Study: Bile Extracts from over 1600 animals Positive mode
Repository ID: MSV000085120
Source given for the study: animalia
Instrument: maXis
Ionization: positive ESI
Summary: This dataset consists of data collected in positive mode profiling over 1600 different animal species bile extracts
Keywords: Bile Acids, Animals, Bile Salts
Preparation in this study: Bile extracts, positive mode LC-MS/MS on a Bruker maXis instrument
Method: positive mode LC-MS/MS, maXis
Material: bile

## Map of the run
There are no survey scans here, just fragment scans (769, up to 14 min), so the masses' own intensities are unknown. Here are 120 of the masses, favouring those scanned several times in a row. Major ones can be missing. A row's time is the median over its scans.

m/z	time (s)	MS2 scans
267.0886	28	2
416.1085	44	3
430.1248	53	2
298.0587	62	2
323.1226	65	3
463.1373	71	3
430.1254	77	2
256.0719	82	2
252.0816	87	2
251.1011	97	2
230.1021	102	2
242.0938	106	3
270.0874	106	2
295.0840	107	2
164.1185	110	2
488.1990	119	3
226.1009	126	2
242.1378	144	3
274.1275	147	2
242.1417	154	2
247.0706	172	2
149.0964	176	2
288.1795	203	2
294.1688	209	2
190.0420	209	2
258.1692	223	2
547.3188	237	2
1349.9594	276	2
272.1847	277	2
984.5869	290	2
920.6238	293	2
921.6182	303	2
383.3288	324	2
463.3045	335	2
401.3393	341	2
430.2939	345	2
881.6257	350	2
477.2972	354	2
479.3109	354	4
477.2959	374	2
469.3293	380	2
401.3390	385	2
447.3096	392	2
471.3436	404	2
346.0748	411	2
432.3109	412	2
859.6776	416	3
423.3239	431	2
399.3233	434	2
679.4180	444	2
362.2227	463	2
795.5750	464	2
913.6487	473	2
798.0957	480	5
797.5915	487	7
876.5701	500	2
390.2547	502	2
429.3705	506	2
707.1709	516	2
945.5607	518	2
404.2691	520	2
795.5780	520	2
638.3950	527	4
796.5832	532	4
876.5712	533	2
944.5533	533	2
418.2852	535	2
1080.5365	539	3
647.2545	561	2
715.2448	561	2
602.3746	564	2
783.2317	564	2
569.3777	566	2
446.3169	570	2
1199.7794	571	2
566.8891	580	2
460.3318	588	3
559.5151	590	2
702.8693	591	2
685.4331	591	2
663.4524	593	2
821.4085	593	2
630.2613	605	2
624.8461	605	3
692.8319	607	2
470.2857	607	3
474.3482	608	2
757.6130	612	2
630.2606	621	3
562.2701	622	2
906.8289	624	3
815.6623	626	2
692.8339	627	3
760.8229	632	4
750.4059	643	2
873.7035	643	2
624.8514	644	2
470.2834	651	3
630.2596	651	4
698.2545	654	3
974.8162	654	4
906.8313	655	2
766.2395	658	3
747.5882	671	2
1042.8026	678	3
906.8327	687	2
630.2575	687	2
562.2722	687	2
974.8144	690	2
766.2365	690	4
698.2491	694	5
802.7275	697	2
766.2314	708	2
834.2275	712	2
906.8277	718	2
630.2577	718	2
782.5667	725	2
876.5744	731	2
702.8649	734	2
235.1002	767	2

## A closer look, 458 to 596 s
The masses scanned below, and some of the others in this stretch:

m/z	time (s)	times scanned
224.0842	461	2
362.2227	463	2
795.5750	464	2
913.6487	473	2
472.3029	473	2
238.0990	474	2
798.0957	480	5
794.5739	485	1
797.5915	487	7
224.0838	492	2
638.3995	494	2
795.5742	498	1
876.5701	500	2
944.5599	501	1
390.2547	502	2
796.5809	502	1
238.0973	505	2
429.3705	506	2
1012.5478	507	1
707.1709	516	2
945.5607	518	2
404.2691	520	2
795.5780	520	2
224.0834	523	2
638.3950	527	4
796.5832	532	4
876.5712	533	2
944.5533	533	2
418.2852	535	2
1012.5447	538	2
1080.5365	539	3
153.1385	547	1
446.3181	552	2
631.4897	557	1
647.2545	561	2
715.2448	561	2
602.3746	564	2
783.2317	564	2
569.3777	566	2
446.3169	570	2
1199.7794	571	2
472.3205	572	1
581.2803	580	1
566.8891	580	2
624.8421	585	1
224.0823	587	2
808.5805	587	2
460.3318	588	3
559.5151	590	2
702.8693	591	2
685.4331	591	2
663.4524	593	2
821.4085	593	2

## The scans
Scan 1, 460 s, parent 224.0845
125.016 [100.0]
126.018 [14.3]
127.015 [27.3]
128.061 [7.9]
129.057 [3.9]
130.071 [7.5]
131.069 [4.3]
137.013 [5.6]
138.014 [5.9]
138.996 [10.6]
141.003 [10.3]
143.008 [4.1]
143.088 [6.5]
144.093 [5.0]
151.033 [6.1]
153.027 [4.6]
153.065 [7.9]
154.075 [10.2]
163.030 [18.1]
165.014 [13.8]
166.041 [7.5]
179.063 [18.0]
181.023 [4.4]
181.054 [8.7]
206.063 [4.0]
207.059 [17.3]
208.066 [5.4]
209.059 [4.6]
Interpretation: Mass differences fit NH3 to 207.059, CH3NO to 179.063. Formula candidates: C10H14N3OS+ 0.68; C12H15ClNO+ 0.23. If right, neutral C10H13N3OS, [M+H]+. Assuming C10H14N3OS+: assigned product ions: 207.059 C10H11N2OS+, 179.063 C9H11N2S+, 151.033 C7H7N2S+, 138.996 C5H3N2OS+, 125.016 C5H5N2S+.

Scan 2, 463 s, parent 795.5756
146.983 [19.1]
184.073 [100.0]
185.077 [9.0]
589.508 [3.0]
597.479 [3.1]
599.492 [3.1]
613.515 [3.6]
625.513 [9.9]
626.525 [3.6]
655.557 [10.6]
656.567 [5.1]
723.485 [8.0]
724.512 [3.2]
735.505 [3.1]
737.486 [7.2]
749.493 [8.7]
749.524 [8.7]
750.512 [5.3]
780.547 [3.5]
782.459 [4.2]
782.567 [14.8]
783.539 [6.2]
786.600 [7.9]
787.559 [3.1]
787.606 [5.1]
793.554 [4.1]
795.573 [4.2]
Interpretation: Best ion formula, uncertain: C45H81NO8P+.

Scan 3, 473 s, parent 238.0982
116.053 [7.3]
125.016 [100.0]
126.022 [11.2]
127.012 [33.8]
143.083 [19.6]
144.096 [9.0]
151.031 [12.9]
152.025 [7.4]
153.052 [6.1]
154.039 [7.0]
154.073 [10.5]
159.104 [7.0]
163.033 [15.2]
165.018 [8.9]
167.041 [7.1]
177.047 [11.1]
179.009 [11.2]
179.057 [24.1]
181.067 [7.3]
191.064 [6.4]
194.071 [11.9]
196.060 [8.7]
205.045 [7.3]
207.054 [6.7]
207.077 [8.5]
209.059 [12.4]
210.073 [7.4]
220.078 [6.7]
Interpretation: [M+H]+ of C13H16ClNO; best candidate, uncertain: Ketamine, CNC1(c2ccccc2Cl)CCCCC1=O.

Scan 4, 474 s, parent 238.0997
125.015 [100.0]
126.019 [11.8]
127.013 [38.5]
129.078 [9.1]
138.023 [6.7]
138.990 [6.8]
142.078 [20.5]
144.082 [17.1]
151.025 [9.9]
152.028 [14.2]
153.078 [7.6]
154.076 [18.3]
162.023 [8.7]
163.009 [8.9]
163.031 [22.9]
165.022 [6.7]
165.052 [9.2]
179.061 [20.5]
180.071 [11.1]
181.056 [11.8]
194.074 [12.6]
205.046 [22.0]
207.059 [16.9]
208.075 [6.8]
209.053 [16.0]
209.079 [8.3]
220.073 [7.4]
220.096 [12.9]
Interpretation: [M+H]+ of C13H16ClNO; best candidate, uncertain: Ketamine, CNC1(c2ccccc2Cl)CCCCC1=O. Likely class: Benzene and substituted derivatives.
Candidates for C13H16ClNO [M+H]+, with the chance of each: Ketamine, CNC1(c2ccccc2Cl)CCCCC1=O, p=0.56 | none of these, p=0.44
Annotated peaks: m/z 207.059 C12H12ClO+ loss of CH5N | m/z 194.074 C11H13ClN+ loss of C2H4O | m/z 179.061 C11H12Cl+ loss of C2H5NO | m/z 163.031 C10H8Cl+ loss of C3H9NO | m/z 144.082 C10H10N+ loss of C3H7ClO | m/z 125.015 C7H6Cl+

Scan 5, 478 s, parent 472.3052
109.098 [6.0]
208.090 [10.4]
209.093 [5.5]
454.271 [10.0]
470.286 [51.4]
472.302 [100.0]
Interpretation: The ion is C26H43NNaO5+. This scan alone may not settle the call.

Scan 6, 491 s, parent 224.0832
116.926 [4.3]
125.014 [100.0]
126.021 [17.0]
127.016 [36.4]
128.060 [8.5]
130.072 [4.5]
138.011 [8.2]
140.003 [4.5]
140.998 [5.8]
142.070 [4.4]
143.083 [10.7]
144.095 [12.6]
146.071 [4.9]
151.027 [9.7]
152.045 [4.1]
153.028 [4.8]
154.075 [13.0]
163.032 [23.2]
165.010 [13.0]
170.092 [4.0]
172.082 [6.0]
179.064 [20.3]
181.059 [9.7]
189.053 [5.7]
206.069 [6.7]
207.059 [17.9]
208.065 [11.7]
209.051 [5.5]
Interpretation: Mass differences fit NH3 to 207.059, CH3NO to 179.064, C3H9N to 165.010.

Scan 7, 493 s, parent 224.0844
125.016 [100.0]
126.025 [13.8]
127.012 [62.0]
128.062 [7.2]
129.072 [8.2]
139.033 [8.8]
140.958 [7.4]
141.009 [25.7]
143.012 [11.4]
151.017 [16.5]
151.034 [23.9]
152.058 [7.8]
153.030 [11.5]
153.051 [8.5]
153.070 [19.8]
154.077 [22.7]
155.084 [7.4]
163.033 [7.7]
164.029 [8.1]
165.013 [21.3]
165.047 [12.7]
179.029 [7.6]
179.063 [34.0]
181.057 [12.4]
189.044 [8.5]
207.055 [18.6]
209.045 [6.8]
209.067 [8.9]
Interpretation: Norketamine, NC1(c2ccccc2Cl)CCCCC1=O or a close isomer (C12H14ClNO, [M+H]+). Likely class: Benzene and substituted derivatives.
Candidates for C12H14ClNO [M+H]+, with the chance of each: Norketamine, NC1(c2ccccc2Cl)CCCCC1=O, p=0.46 | none of these, p=0.54
Annotated peaks: m/z 207.055 C12H12ClO+ loss of NH3 | m/z 179.063 C11H12Cl+ loss of CH3NO | m/z 165.047 C10H10Cl+ loss of C2H5NO | m/z 163.033 C10H8Cl+ loss of C2H7NO | m/z 155.084 C12H11+ | m/z 141.009 C7H6ClO+ loss of C5H9N | m/z 139.033 C8H8Cl+ loss of C4H7NO | m/z 129.072 C10H9+ loss of C2H6ClNO | m/z 125.016 C7H6Cl+ loss of C5H9NO

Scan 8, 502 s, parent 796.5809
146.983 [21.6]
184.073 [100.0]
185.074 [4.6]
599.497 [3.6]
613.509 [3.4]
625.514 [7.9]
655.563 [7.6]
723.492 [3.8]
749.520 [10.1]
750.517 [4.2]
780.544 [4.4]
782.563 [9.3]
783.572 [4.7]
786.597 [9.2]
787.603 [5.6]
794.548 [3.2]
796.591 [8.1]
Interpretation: The ion is C45H83NO8P+. Likely class: Glycerophospholipids.
Annotated peaks: m/z 796.591 C45H83NO8P+ precursor | m/z 782.563 C44H81NO8P+ loss of CH2 | m/z 655.563 C43H75O4+ | m/z 184.073 C5H15NO4P+ | m/z 146.983 C4H4O4P+

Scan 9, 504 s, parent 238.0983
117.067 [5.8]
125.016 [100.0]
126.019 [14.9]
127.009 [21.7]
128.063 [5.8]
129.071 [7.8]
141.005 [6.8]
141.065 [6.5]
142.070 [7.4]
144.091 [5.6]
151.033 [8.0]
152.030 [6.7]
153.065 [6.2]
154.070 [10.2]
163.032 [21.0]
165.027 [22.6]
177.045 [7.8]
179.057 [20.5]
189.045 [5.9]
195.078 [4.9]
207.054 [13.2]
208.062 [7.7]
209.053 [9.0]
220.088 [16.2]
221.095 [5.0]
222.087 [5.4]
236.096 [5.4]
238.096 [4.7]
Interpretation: Mass differences fit H2O to 220.088. Formula candidates: C11H16N3OS+ 0.09.

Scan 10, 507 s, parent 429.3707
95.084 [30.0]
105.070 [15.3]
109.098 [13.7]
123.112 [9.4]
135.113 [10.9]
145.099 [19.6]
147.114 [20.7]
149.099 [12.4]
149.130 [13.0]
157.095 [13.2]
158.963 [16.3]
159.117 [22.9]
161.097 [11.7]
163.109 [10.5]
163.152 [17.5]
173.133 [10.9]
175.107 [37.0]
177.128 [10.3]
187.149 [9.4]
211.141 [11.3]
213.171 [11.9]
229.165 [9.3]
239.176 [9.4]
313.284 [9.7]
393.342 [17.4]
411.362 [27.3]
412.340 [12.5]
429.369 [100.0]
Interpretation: The ion is C29H49O2+.

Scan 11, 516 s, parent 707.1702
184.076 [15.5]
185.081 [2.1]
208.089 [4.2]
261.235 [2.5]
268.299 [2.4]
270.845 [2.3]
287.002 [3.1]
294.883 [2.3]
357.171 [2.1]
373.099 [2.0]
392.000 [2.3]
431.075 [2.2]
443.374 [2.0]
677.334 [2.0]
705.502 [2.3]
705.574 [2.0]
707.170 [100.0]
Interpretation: Reads as siloxane background ion. This scan alone may not settle the call.

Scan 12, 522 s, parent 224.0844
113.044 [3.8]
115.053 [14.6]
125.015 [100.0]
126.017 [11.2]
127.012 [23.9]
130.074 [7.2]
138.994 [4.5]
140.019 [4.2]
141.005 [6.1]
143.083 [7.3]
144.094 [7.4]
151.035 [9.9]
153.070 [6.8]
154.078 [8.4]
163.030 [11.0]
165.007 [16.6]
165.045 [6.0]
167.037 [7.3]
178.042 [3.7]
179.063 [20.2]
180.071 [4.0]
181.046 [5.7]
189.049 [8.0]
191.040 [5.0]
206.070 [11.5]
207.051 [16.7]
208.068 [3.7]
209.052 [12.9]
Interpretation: Mass differences fit CH3NO to 179.063. Formula candidates: C12H15ClNO+ 0.22.

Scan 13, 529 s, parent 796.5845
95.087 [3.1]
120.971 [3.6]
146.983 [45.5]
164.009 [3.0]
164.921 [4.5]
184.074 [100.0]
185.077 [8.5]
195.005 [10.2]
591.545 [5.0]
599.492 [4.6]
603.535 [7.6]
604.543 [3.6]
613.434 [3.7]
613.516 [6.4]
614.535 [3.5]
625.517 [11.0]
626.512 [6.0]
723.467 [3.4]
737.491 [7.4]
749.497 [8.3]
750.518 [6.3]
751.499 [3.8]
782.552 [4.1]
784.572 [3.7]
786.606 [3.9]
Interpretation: Best ion formula, uncertain: C45H83NO8P+.
Annotated peaks: m/z 603.535 C39H71O4+ | m/z 195.005 C5H8O6P+ | m/z 184.074 C5H15NO4P+ | m/z 146.983 C4H4O4P+

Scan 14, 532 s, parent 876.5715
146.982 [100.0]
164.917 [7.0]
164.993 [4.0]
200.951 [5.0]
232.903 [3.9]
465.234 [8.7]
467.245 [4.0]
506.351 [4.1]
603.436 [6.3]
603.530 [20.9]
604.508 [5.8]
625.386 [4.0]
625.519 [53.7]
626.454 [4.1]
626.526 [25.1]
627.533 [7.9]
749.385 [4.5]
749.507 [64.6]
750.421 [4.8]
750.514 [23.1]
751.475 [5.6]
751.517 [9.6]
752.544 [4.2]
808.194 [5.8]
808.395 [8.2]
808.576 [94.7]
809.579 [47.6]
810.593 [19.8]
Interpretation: Best ion formula, uncertain: C47H84NNaO10P+. This ion alone may not settle the call.
Annotated peaks: m/z 146.982 C2H5NaO4P+

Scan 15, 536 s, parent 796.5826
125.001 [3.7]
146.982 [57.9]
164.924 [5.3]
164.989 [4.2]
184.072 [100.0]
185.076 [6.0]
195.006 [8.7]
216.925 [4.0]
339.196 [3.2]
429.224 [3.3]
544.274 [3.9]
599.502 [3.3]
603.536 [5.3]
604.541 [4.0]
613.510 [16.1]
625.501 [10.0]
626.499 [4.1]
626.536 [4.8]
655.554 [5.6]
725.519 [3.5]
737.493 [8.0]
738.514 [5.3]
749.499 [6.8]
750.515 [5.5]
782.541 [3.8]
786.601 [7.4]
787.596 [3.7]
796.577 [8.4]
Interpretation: Best ion formula, uncertain: C45H83NO8P+.
Annotated peaks: m/z 796.577 C45H83NO8P+ precursor | m/z 738.514 C41H73NO8P+ loss of C4H10 | m/z 603.536 C39H71O4+ | m/z 184.072 C5H15NO4P+

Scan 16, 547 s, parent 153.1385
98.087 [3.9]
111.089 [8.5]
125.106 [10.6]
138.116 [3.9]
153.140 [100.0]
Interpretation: The ion is C9H17N2+.
Annotated peaks: m/z 153.140 C9H17N2+ precursor | m/z 125.106 C7H13N2+ loss of C2H4

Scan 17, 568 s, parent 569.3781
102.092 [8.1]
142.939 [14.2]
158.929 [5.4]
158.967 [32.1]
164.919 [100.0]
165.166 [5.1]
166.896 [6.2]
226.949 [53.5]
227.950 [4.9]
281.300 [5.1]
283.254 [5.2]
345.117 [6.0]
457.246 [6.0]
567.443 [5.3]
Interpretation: Best ion formula, uncertain: C33H54NaO6+. This ion alone may not settle the call. Some main peaks are unassigned, so the spectrum may be mixed.

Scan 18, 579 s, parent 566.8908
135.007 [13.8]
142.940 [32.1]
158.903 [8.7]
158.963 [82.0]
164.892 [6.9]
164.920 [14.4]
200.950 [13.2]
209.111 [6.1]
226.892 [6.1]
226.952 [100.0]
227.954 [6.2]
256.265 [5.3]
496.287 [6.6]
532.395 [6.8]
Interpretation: Reads as salt cluster ion.

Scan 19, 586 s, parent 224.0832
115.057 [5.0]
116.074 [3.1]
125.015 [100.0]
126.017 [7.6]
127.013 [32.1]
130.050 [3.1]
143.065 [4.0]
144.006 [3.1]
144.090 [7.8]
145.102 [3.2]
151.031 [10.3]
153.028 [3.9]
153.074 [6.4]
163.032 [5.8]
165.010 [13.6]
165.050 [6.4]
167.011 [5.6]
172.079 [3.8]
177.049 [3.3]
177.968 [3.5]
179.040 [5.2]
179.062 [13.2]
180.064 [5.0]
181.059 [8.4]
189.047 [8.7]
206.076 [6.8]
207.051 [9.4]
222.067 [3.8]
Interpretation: The ion is C12H15ClNO+. Likely class: Benzene and substituted derivatives. This scan alone may not settle the call.
Annotated peaks: m/z 189.047 C12H10Cl+ loss of H2O + NH3 | m/z 179.062 C11H12Cl+ loss of CH3NO | m/z 165.010 C9H6ClO+ loss of C3H9N | m/z 163.032 C10H8Cl+ loss of C2H7NO | m/z 151.031 C9H8Cl+ loss of C3H7NO | m/z 125.015 C7H6Cl+ loss of C5H9NO

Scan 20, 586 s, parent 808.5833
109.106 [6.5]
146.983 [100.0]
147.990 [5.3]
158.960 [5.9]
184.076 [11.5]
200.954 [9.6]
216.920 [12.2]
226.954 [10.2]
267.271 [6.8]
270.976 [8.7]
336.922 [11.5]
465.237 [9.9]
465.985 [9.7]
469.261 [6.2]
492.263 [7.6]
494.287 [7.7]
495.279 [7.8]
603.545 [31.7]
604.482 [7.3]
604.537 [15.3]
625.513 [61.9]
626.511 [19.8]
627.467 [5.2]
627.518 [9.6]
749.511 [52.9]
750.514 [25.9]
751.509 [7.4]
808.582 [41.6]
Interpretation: A weak lead: PC O-38:6;O, C46H82NO8P, [M+H]+.
Annotated peaks: m/z 808.582 C46H83NO8P+ precursor | m/z 749.511 C43H74O8P+ loss of C3H9N | m/z 494.287 C23H45NO8P+ | m/z 267.271 C18H35O+ | m/z 184.076 C12H10NO+ | m/z 146.983 C4H4O4P+

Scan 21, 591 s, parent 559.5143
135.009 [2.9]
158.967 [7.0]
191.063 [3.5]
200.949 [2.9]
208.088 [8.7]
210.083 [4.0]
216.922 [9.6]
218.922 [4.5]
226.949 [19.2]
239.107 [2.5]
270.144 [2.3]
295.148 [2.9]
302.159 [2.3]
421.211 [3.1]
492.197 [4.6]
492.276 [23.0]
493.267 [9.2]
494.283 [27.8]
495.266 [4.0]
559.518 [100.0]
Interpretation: Reads as inorganic or metal-containing ion. This scan alone may not settle the call.

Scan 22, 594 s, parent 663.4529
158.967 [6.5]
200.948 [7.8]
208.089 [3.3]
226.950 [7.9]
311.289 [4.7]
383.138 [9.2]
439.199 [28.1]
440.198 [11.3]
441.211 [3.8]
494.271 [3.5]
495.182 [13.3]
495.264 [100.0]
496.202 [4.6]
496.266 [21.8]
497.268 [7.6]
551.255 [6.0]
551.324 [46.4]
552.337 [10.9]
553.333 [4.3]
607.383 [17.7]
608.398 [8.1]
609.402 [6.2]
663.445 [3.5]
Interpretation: Likely Tris(2,4-di-tert-butylphenyl)phosphate, CC(C)(C)c1ccc(OP(=O)(Oc2ccc(C(C)(C)C)cc2C(C)(C)C)Oc2ccc(C(C)(C)C)cc2C(C)(C)C)c(C(C)(C)C)c1 (C42H63O4P, [M+H]+). Likely class: Organic phosphoric acids and derivatives.
Candidates for C42H63O4P [M+H]+, with the chance of each: Tris(2,4-di-tert-butylphenyl)phosphate, CC(C)(C)c1ccc(OP(=O)(Oc2ccc(C(C)(C)C)cc2C(C)(C)C)Oc2ccc(C(C)(C)C)cc2C(C)(C)C)c(C(C)(C)C)c1, p=0.81 | none of these, p=0.19
Annotated peaks: m/z 609.402 C38H58O4P+ loss of C4H6 | m/z 551.324 C34H48O4P+ | m/z 495.264 C30H40O4P+ | m/z 439.199 C26H32O4P+ | m/z 383.138 C22H24O4P+

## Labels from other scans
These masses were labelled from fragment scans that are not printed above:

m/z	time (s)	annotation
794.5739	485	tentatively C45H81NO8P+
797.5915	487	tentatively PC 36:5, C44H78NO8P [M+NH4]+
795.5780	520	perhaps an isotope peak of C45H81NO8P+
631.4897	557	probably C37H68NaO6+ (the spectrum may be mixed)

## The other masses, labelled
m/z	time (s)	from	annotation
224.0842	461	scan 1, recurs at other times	unknown (perhaps background, or a peak's tail)
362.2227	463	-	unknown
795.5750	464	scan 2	perhaps an isotope peak of C45H81NO8P+
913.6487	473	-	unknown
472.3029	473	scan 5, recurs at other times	probably C26H43NNaO5+ (perhaps background, or a peak's tail)
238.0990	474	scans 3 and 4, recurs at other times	tentatively Ketamine, C13H16ClNO [M+H]+ (perhaps background, or a peak's tail)
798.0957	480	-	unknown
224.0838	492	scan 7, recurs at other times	Norketamine or an isomer, C12H14ClNO [M+H]+ (perhaps background, or a peak's tail)
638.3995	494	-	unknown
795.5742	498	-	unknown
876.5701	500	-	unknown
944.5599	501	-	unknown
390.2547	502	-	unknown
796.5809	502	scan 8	C45H83NO8P+
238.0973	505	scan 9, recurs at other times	unknown (perhaps background, or a peak's tail)
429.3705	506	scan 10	probably C29H49O2+
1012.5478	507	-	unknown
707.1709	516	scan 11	probably a siloxane background ion
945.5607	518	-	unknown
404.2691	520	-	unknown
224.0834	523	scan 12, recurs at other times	unknown (perhaps background, or a peak's tail)
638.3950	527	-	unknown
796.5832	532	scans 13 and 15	tentatively C45H83NO8P+
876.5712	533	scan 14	tentatively C47H84NNaO10P+
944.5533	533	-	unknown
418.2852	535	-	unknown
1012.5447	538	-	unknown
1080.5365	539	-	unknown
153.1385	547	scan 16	C9H17N2+
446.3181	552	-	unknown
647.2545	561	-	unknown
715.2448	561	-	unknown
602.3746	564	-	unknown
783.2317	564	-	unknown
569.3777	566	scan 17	tentatively C33H54NaO6+ (the spectrum may be mixed)
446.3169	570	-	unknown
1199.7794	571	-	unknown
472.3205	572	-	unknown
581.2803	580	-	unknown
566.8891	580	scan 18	probably a salt cluster ion
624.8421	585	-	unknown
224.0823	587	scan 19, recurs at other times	probably C12H15ClNO+ (perhaps background, or a peak's tail)
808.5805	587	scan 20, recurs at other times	tentatively PC O-38:6;O, C46H82NO8P [M+H]+ (perhaps background, or a peak's tail)
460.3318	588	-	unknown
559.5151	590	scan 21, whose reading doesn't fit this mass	unknown
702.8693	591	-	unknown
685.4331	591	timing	probably [M+Na]+ of the molecule that gives 663.4524 (likely Tris(2,4-di-tert-butylphenyl)phosphate), usually a lab contaminant
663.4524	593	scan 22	likely Tris(2,4-di-tert-butylphenyl)phosphate, C42H63O4P [M+H]+, usually a lab contaminant
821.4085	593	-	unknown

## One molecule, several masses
- At 593 s, 2 masses probably come from one molecule, likely Tris(2,4-di-tert-butylphenyl)phosphate (C42H63O4P), usually a lab contaminant: 663.4524 [M+H]+ and 685.4331 [M+Na]+.